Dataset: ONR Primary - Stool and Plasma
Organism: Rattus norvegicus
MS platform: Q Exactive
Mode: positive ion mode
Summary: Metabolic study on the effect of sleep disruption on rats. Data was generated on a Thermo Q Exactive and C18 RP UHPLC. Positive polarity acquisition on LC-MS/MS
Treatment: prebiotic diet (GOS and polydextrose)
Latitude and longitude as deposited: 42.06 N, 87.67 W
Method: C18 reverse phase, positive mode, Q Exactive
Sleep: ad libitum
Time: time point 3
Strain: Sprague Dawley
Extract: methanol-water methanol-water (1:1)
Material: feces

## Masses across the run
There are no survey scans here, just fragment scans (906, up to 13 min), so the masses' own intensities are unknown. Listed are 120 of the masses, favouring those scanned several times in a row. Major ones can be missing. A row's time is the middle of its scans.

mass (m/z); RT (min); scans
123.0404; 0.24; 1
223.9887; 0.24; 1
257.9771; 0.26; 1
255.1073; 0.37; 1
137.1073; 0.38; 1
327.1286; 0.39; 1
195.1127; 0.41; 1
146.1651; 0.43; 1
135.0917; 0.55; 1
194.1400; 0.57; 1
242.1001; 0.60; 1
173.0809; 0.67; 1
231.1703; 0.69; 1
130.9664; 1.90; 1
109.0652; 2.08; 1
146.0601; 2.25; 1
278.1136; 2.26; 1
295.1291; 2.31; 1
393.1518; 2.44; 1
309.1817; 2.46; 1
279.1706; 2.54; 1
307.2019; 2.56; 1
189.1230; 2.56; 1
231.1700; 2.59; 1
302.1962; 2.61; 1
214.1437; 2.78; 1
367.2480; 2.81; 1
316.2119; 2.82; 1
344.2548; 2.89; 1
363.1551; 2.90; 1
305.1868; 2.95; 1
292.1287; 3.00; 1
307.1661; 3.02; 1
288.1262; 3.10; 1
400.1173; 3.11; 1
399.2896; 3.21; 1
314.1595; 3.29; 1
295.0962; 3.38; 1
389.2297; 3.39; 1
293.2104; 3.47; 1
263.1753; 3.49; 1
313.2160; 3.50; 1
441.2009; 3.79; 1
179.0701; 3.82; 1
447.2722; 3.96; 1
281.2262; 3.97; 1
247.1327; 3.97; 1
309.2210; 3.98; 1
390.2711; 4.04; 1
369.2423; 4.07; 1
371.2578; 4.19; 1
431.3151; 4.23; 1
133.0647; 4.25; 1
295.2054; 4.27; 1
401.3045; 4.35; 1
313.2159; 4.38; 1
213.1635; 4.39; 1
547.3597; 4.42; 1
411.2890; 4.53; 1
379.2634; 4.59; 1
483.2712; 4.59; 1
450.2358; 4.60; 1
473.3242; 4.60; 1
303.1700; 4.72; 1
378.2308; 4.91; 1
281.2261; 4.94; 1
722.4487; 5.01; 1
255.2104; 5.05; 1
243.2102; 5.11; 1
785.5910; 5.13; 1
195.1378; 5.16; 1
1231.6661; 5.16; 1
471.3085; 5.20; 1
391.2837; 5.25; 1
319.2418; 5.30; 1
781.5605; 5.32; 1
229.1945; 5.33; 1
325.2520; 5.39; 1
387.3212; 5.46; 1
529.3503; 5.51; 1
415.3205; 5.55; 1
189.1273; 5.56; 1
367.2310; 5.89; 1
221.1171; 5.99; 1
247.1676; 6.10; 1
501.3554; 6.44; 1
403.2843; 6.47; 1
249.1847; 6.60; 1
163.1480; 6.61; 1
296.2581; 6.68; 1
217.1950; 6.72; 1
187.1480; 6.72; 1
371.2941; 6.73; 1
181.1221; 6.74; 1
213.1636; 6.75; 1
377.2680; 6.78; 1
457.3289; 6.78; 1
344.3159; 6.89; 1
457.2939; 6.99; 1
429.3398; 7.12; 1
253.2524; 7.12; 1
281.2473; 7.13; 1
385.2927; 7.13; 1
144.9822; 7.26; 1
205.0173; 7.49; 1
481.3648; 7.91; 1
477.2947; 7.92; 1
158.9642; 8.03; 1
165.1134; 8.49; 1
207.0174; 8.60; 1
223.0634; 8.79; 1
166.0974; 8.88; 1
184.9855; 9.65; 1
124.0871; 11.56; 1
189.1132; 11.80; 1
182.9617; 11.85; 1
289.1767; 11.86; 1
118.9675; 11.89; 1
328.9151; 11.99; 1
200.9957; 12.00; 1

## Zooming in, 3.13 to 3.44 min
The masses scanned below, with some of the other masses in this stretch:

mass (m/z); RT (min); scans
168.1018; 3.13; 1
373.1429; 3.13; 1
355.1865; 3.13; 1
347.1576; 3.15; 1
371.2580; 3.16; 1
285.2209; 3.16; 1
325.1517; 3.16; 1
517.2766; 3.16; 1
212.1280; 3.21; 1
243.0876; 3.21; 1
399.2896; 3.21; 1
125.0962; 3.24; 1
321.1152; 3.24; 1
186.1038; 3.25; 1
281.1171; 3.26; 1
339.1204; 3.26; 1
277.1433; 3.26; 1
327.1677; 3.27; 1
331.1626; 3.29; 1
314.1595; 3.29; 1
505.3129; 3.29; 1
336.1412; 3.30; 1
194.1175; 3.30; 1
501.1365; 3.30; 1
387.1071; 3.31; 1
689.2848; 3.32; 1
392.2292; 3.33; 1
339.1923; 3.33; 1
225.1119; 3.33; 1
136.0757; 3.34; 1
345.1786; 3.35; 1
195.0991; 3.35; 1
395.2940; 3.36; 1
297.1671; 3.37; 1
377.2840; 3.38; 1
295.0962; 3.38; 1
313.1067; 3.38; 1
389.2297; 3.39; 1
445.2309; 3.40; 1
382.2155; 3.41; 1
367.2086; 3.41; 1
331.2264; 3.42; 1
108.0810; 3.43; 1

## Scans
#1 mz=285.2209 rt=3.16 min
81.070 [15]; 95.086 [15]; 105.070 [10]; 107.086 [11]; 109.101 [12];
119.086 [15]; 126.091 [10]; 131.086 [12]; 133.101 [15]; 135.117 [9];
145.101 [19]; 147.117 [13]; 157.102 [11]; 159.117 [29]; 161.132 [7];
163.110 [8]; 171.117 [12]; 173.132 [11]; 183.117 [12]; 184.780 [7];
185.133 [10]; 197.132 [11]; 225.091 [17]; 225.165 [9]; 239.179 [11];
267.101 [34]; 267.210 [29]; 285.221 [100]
Ion formula C20H29O+; adduct and structure open.
Peak assignments: m/z 81.070 C6H9+; m/z 95.086 C7H11+ (C13H18O lost); m/z 105.070 C8H9+ (C12H20O lost); m/z 107.086 C8H11+ (C12H18O lost); m/z 109.101 C8H13+ (C12H16O lost); m/z 119.086 C9H11+ (C11H18O lost); m/z 131.086 C10H11+ (C10H18O lost); m/z 133.101 C10H13+ (C10H16O lost); m/z 135.117 C10H15+ (C10H14O lost); m/z 145.101 C11H13+ (C9H16O lost); m/z 147.117 C11H15+ (C9H14O lost); m/z 157.102 C12H13+ (C8H16O lost); m/z 159.117 C12H15+ (C8H14O lost); m/z 161.132 C12H17+ (C8H12O lost); m/z 171.117 C13H15+ (C7H14O lost); m/z 173.132 C13H17+ (C7H12O lost); m/z 183.117 C14H15+ (C6H14O lost); m/z 185.133 C14H17+ (C6H12O lost); m/z 197.132 C15H17+ (C5H12O lost); m/z 225.165 C17H21+ (C3H8O lost); m/z 239.179 C18H23+ (C2H6O lost); m/z 285.221 C20H29O+ (precursor)

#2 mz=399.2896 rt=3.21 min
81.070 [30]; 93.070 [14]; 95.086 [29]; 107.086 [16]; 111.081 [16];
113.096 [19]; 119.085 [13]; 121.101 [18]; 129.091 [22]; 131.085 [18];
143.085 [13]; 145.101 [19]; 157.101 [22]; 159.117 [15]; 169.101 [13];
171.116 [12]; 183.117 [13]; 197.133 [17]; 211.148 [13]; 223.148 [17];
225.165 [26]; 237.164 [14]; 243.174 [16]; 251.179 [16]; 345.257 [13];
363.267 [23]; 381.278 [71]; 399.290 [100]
Ion formula C26H39O3+; adduct and structure open. Likely class: Steroids and steroid derivatives.
Peak assignments: m/z 81.070 C6H9+; m/z 93.070 C7H9+; m/z 95.086 C7H11+; m/z 107.086 C8H11+; m/z 111.081 C7H11O+; m/z 113.096 C7H13O+; m/z 119.085 C9H11+; m/z 121.101 C9H13+; m/z 129.091 C7H13O2+; m/z 131.085 C10H11+; m/z 143.085 C11H11+; m/z 145.101 C11H13+; m/z 157.101 C12H13+; m/z 159.117 C12H15+; m/z 169.101 C13H13+; m/z 171.116 C13H15+; m/z 183.117 C14H15+; m/z 197.133 C15H17+; m/z 211.148 C16H19+ (C10H20O3 lost); m/z 223.148 C17H19+ (C9H20O3 lost); m/z 225.165 C17H21+ (C9H18O3 lost); m/z 237.164 C18H21+ (C8H18O3 lost); m/z 243.174 C17H23O+ (C9H16O2 lost); m/z 381.278 C26H37O2+ (H2O lost); m/z 399.290 C26H39O3+ (precursor)

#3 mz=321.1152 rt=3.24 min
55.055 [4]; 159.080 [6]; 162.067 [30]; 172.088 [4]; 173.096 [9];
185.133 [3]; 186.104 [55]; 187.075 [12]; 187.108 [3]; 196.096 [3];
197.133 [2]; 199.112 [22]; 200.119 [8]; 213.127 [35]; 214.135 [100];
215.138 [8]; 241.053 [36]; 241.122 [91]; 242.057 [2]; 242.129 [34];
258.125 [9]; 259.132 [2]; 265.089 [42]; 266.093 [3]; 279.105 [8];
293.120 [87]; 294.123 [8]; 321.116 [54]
Neutral losses: CO to 293.120. Formula candidates: C17H21O4S+ 0.88. Under C17H21O4S+: peaks explained: 293.120 C16H21O3S+, 279.105 C15H19O3S+, 265.089 C14H17O3S+, 241.122 C16H17O2+, 241.053 C11H13O4S+, 213.127 C15H17O+, 199.112 C14H15O+, 187.075 C12H11O2+, 173.096 C12H13O+, 159.080 C11H11O+. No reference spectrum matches.

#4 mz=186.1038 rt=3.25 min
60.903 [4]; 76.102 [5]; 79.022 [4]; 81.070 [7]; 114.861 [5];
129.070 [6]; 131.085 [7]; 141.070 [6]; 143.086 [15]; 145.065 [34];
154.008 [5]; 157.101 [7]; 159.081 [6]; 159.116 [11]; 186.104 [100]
Small ions: 143.086 C11H11+, 141.070 C11H9+, 129.070 C10H9+, 81.070 C6H9+. No formula scored well. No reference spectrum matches.

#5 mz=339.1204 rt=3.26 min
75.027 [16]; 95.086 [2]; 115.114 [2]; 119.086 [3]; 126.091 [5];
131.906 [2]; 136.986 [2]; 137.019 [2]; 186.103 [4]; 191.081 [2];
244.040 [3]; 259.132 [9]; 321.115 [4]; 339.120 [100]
Ion formula C18H20NaO5+; adduct and structure open. This ion alone may not settle the call.

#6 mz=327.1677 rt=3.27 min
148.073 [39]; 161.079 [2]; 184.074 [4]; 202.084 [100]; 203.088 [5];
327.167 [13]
Best ion formula, uncertain: C17H24N2NaO3+.
Peak assignments: m/z 148.073 C7H11NNaO+ (C10H13NO2 lost); m/z 202.084 C10H13NNaO2+ (C7H11NO lost); m/z 327.167 C17H24N2NaO3+ (precursor)

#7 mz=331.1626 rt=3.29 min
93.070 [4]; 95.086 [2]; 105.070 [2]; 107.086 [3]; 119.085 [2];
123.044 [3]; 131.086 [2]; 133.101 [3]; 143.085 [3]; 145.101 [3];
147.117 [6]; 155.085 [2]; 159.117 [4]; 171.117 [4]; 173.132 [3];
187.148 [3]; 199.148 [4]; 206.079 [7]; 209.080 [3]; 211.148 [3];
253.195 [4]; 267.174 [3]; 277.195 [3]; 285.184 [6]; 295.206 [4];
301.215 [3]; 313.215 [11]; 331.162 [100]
Small ions: 173.132 C13H17+, 171.117 C13H15+, 159.117 C12H15+, 147.117 C11H15+, 143.085 C11H11+, 133.101 C10H13+, 131.086 C10H11+, 123.044 C7H7O2+, 119.085 C9H11+, 107.086 C8H11+, 105.070 C8H9+, 95.086 C7H11+, 93.070 C7H9+. No formula scored well. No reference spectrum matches.

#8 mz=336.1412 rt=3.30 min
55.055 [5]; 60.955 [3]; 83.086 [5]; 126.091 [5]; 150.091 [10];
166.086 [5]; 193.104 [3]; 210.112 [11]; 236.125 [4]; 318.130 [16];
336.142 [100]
Best ion formula, uncertain: C15H23NNaO6+. A better scan would help confirm this.
Peak assignments: m/z 55.055 C4H7+; m/z 83.086 C6H11+; m/z 126.091 C7H12NO+; m/z 150.091 C9H12NO+ (C6H11NaO5 lost); m/z 166.086 C9H12NO2+ (C6H11NaO4 lost); m/z 210.112 C11H16NO3+ (C4H7NaO3 lost); m/z 236.125 C11H19NNaO3+ (C4H4O3 lost); m/z 336.142 C15H23NNaO6+ (precursor)

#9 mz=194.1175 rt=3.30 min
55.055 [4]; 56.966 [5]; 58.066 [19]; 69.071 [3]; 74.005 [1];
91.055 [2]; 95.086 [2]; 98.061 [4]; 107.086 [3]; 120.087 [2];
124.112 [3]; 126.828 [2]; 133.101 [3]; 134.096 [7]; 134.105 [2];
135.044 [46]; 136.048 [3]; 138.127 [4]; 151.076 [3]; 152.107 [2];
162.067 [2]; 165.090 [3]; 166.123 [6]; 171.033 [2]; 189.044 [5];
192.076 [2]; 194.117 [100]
Best ion formula, uncertain: C11H16NO2+.
Peak assignments: m/z 55.055 C4H7+ (C7H9NO2 lost); m/z 58.066 C3H8N+ (C8H8O2 lost); m/z 69.071 C5H9+ (C6H7NO2 lost); m/z 91.055 C7H7+ (C4H9NO2 lost); m/z 95.086 C7H11+ (C4H5NO2 lost); m/z 98.061 C5H8NO+ (C6H8O lost); m/z 107.086 C8H11+ (C3H5NO2 lost); m/z 124.112 C8H14N+ (C3H2O2 lost); m/z 133.101 C10H13+ (CH3NO2 lost); m/z 134.096 C9H12N+ (C2H4O2 lost); m/z 135.044 C8H7O2+ (C3H9N lost); m/z 138.127 C9H16N+ (C2O2 lost); m/z 151.076 C9H11O2+ (C2H5N lost); m/z 165.090 C10H13O2+ (CH3N lost); m/z 166.123 C10H16NO+ (CO lost); m/z 194.117 C11H16NO2+ (precursor)

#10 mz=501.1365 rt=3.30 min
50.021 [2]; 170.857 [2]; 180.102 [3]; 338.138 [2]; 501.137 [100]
Best ion formula, uncertain: C23H26NaO11+. A better scan would help confirm this.

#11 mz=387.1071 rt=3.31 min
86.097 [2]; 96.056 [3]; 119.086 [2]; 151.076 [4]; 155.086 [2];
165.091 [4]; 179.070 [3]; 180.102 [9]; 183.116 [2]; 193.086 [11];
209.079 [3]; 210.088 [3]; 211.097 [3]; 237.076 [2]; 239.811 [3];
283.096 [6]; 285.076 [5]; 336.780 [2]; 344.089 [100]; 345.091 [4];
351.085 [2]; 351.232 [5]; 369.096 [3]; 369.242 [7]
Ion formula C20H19O8+; adduct and structure open.
Peak assignments: m/z 165.091 C10H13O2+; m/z 193.086 C11H13O3+ (C9H6O5 lost); m/z 283.096 C17H15O4+ (C3H4O4 lost); m/z 285.076 C16H13O5+ (C4H6O3 lost); m/z 344.089 C18H16O7+•

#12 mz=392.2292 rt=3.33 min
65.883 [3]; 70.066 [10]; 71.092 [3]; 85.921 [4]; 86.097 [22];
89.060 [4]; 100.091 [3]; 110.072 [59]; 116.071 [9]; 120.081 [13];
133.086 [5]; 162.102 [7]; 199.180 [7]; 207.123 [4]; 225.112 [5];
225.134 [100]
Formula candidates: C19H30N5O4+ 0.59. If right, neutral C19H29N5O4, [M+H]+. Under C19H30N5O4+: peaks explained: 225.134 C10H17N4O2+, 225.112 C12H17O4+, 162.102 C9H12N3+, 120.081 C8H10N+, 116.071 C5H10NO2+, 110.072 C5H8N3+, 86.097 C5H12N+, 70.066 C4H8N+. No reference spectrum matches.

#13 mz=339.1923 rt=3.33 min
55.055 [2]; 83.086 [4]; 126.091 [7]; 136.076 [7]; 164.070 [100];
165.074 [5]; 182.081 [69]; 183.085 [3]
Ion formula C20H28NaO3+; adduct and structure open. This ion alone may not settle the call. Some main peaks are unassigned, so the spectrum may be mixed.

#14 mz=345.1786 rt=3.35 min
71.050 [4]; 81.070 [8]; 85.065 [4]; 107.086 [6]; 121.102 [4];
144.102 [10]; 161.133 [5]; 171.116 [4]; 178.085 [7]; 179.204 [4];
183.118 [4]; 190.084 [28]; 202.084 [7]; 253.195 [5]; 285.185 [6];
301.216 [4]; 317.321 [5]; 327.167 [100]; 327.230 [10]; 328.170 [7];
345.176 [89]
Small ions: 161.133 C12H17+, 107.086 C8H11+, 81.070 C6H9+. No formula scored well. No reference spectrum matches.

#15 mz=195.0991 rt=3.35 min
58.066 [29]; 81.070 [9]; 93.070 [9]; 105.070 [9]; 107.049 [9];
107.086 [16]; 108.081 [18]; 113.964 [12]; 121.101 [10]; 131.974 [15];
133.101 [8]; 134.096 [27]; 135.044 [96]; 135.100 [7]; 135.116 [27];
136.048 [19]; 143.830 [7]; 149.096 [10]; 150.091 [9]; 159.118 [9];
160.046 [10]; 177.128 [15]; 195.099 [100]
Small ions: 81.070 C6H9+, 58.066 C3H8N+. No formula scored well. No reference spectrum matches.

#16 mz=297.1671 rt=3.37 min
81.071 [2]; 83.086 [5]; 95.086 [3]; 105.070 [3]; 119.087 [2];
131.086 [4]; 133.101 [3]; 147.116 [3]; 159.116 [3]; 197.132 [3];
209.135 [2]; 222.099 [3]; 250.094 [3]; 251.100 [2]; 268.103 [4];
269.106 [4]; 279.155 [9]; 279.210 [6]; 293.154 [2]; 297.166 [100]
Best ion formula, uncertain: C14H26NaO5+. The call may need more than this one scan.

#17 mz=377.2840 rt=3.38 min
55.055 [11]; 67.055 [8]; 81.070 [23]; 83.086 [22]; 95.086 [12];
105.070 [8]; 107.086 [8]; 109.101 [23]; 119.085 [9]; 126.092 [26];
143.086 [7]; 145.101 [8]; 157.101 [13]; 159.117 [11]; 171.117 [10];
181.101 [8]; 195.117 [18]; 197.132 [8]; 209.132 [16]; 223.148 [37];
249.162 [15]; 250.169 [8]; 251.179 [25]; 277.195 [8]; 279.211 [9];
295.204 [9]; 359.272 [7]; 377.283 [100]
Likely formula C27H40O3 ([M+H-2H2O]+, ion C27H37O+). Likely class: Steroids and steroid derivatives.
Candidates for C27H40O3 [M+H-2H2O]+, with the chance of each: Calcipotriol, C=C1C(=CC=C2CCCC3(C)C2CCC3C(C)C=CC(O)C2CC2)CC(O)CC1O, p=0.37; CC(C=CC(O)C1CC1)C1CCC2C3=CC=C4CC(O)CC(O)C4(C)C3CCC21C, p=0.16; something else, p=0.47
Peak assignments: m/z 55.055 C4H7+; m/z 67.055 C5H7+; m/z 81.070 C6H9+; m/z 83.086 C6H11+; m/z 95.086 C7H11+; m/z 105.070 C8H9+; m/z 107.086 C8H11+; m/z 109.101 C8H13+; m/z 119.085 C9H11+; m/z 143.086 C11H11+; m/z 145.101 C11H13+; m/z 157.101 C12H13+; m/z 159.117 C12H15+; m/z 171.117 C13H15+; m/z 181.101 C14H13+ (C13H24O lost); m/z 195.117 C15H15+ (C12H22O lost); m/z 197.132 C15H17+ (C12H20O lost); m/z 209.132 C16H17+ (C11H20O lost); m/z 223.148 C17H19+ (C10H18O lost); m/z 251.179 C19H23+ (C8H14O lost); m/z 277.195 C21H25+ (C6H12O lost); m/z 279.211 C21H27+ (C6H10O lost); m/z 377.283 C27H37O+ (precursor)

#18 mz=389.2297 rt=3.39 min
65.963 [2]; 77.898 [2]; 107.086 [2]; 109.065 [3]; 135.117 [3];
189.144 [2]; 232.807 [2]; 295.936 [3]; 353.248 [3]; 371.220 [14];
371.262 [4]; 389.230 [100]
Likely formula C21H34O5 ([M+Na]+, ion C21H34NaO5+).
Candidates for C21H34O5 [M+Na]+, with the chance of each: CC12CCC(O)CC1CCC1C2C(O)CC2(C)C1CCC2(O)C(=O)CO, p=0.31; Arbaprostil, CCCCCC(C)(O)C=CC1C(O)CC(=O)C1CC=CCCCC(=O)O, p=0.11; Cortolone, CC12CCC(O)CC1CCC1C2C(=O)CC2(C)C1CCC2(O)C(O)CO, p=0.07; something else, p=0.51
Peak assignments: m/z 107.086 C8H11+; m/z 109.065 C7H9O+; m/z 135.117 C10H15+; m/z 371.220 C21H32NaO4+ (H2O lost); m/z 389.230 C21H34NaO5+ (precursor)

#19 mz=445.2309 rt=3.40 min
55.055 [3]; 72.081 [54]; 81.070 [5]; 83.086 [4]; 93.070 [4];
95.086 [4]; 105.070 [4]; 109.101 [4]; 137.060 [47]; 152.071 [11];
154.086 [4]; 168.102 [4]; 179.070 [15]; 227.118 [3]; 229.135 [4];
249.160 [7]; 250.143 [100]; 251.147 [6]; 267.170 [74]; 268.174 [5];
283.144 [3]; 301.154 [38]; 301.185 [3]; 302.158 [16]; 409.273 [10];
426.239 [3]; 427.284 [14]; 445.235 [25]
[M+H]+ of C24H32N2O6; best candidate, uncertain: JBIR-94, COc1cc(CCC(=O)NCCCCNC(=O)CCc2ccc(O)c(OC)c2)ccc1O. Likely class: Phenols.
Candidates for C24H32N2O6 [M+H]+, with the chance of each: JBIR-94, COc1cc(CCC(=O)NCCCCNC(=O)CCc2ccc(O)c(OC)c2)ccc1O, p=0.65; something else, p=0.35
Peak assignments: m/z 72.081 C4H10N+; m/z 81.070 C6H9+; m/z 83.086 C6H11+; m/z 95.086 C7H11+; m/z 137.060 C8H9O2+; m/z 152.071 C8H10NO2+; m/z 179.070 C10H11O3+; m/z 229.135 C14H17N2O+; m/z 249.160 C14H21N2O2+ (C10H12O4 lost); m/z 250.143 C14H20NO3+ (C10H13NO3 lost); m/z 267.170 C14H23N2O3+ (C10H10O3 lost); m/z 445.235 C24H33N2O6+ (precursor)

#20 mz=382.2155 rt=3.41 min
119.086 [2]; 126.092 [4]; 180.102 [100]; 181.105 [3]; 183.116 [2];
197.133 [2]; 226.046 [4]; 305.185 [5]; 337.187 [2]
Formula candidates: C19H32N3O3S+ 0.65. If right, neutral C19H31N3O3S, [M+H]+. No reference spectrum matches.

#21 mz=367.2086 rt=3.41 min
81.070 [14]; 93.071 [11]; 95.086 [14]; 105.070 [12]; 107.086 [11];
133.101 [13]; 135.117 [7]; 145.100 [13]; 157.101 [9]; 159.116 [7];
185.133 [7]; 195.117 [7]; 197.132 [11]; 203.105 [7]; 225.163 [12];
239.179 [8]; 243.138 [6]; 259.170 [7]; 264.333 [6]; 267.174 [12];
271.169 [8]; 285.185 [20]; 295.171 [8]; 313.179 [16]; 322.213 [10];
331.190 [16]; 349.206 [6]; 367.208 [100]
Best ion formula, uncertain: C18H32NaO6+. A better scan would help confirm this.
Peak assignments: m/z 81.070 C6H9+; m/z 93.071 C7H9+; m/z 95.086 C7H11+; m/z 105.070 C8H9+; m/z 107.086 C8H11+; m/z 133.101 C10H13+; m/z 135.117 C10H15+; m/z 157.101 C12H13+; m/z 159.116 C12H15+; m/z 185.133 C14H17+; m/z 195.117 C15H15+; m/z 197.132 C15H17+; m/z 203.105 C11H16NaO2+ (C7H16O4 lost); m/z 225.163 C17H21+; m/z 243.138 C16H19O2+; m/z 259.170 C17H23O2+; m/z 271.169 C18H23O2+; m/z 367.208 C18H32NaO6+ (precursor)

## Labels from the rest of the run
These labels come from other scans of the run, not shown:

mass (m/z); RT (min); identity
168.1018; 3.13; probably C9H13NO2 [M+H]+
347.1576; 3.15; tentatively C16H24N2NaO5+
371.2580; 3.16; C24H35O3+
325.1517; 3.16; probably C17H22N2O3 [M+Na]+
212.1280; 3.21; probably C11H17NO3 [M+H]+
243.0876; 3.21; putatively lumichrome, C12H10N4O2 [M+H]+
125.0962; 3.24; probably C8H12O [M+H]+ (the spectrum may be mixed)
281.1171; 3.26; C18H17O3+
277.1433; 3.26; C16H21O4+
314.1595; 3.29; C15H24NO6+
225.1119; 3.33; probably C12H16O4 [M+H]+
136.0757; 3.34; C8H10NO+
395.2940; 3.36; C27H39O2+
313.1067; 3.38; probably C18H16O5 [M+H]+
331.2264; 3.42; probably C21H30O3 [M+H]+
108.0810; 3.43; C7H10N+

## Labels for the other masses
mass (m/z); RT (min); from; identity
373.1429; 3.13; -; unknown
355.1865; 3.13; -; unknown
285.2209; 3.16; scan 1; C20H29O+
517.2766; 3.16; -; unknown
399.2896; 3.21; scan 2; C26H39O3+
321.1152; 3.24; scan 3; unknown
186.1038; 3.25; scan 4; unknown
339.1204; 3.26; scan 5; probably C18H20NaO5+
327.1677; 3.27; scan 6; tentatively C17H24N2NaO3+
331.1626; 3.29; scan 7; unknown
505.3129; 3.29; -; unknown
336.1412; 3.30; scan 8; tentatively C15H23NNaO6+
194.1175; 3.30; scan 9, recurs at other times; tentatively C11H16NO2+ (perhaps background, or a peak's tail)
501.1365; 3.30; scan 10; tentatively C23H26NaO11+
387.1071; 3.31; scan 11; C20H19O8+
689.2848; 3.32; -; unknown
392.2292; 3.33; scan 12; unknown
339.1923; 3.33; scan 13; probably C20H28NaO3+ (the spectrum may be mixed)
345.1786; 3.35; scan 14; unknown
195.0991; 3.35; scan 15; unknown
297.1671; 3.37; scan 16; tentatively C14H26NaO5+
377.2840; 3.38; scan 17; probably C27H40O3 [M+H-2H2O]+
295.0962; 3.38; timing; probably [M+H-H2O]+ of the molecule that gives 313.1067 (C18H16O5)
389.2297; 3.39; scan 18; probably C21H34O5 [M+Na]+
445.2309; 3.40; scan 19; tentatively JBIR-94, C24H32N2O6 [M+H]+
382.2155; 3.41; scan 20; unknown
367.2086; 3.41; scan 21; tentatively C18H32NaO6+

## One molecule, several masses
- At 3.38 min, 2 masses probably come from one molecule, C18H16O5: 313.1067 [M+H]+ and 295.0962 [M+H-H2O]+.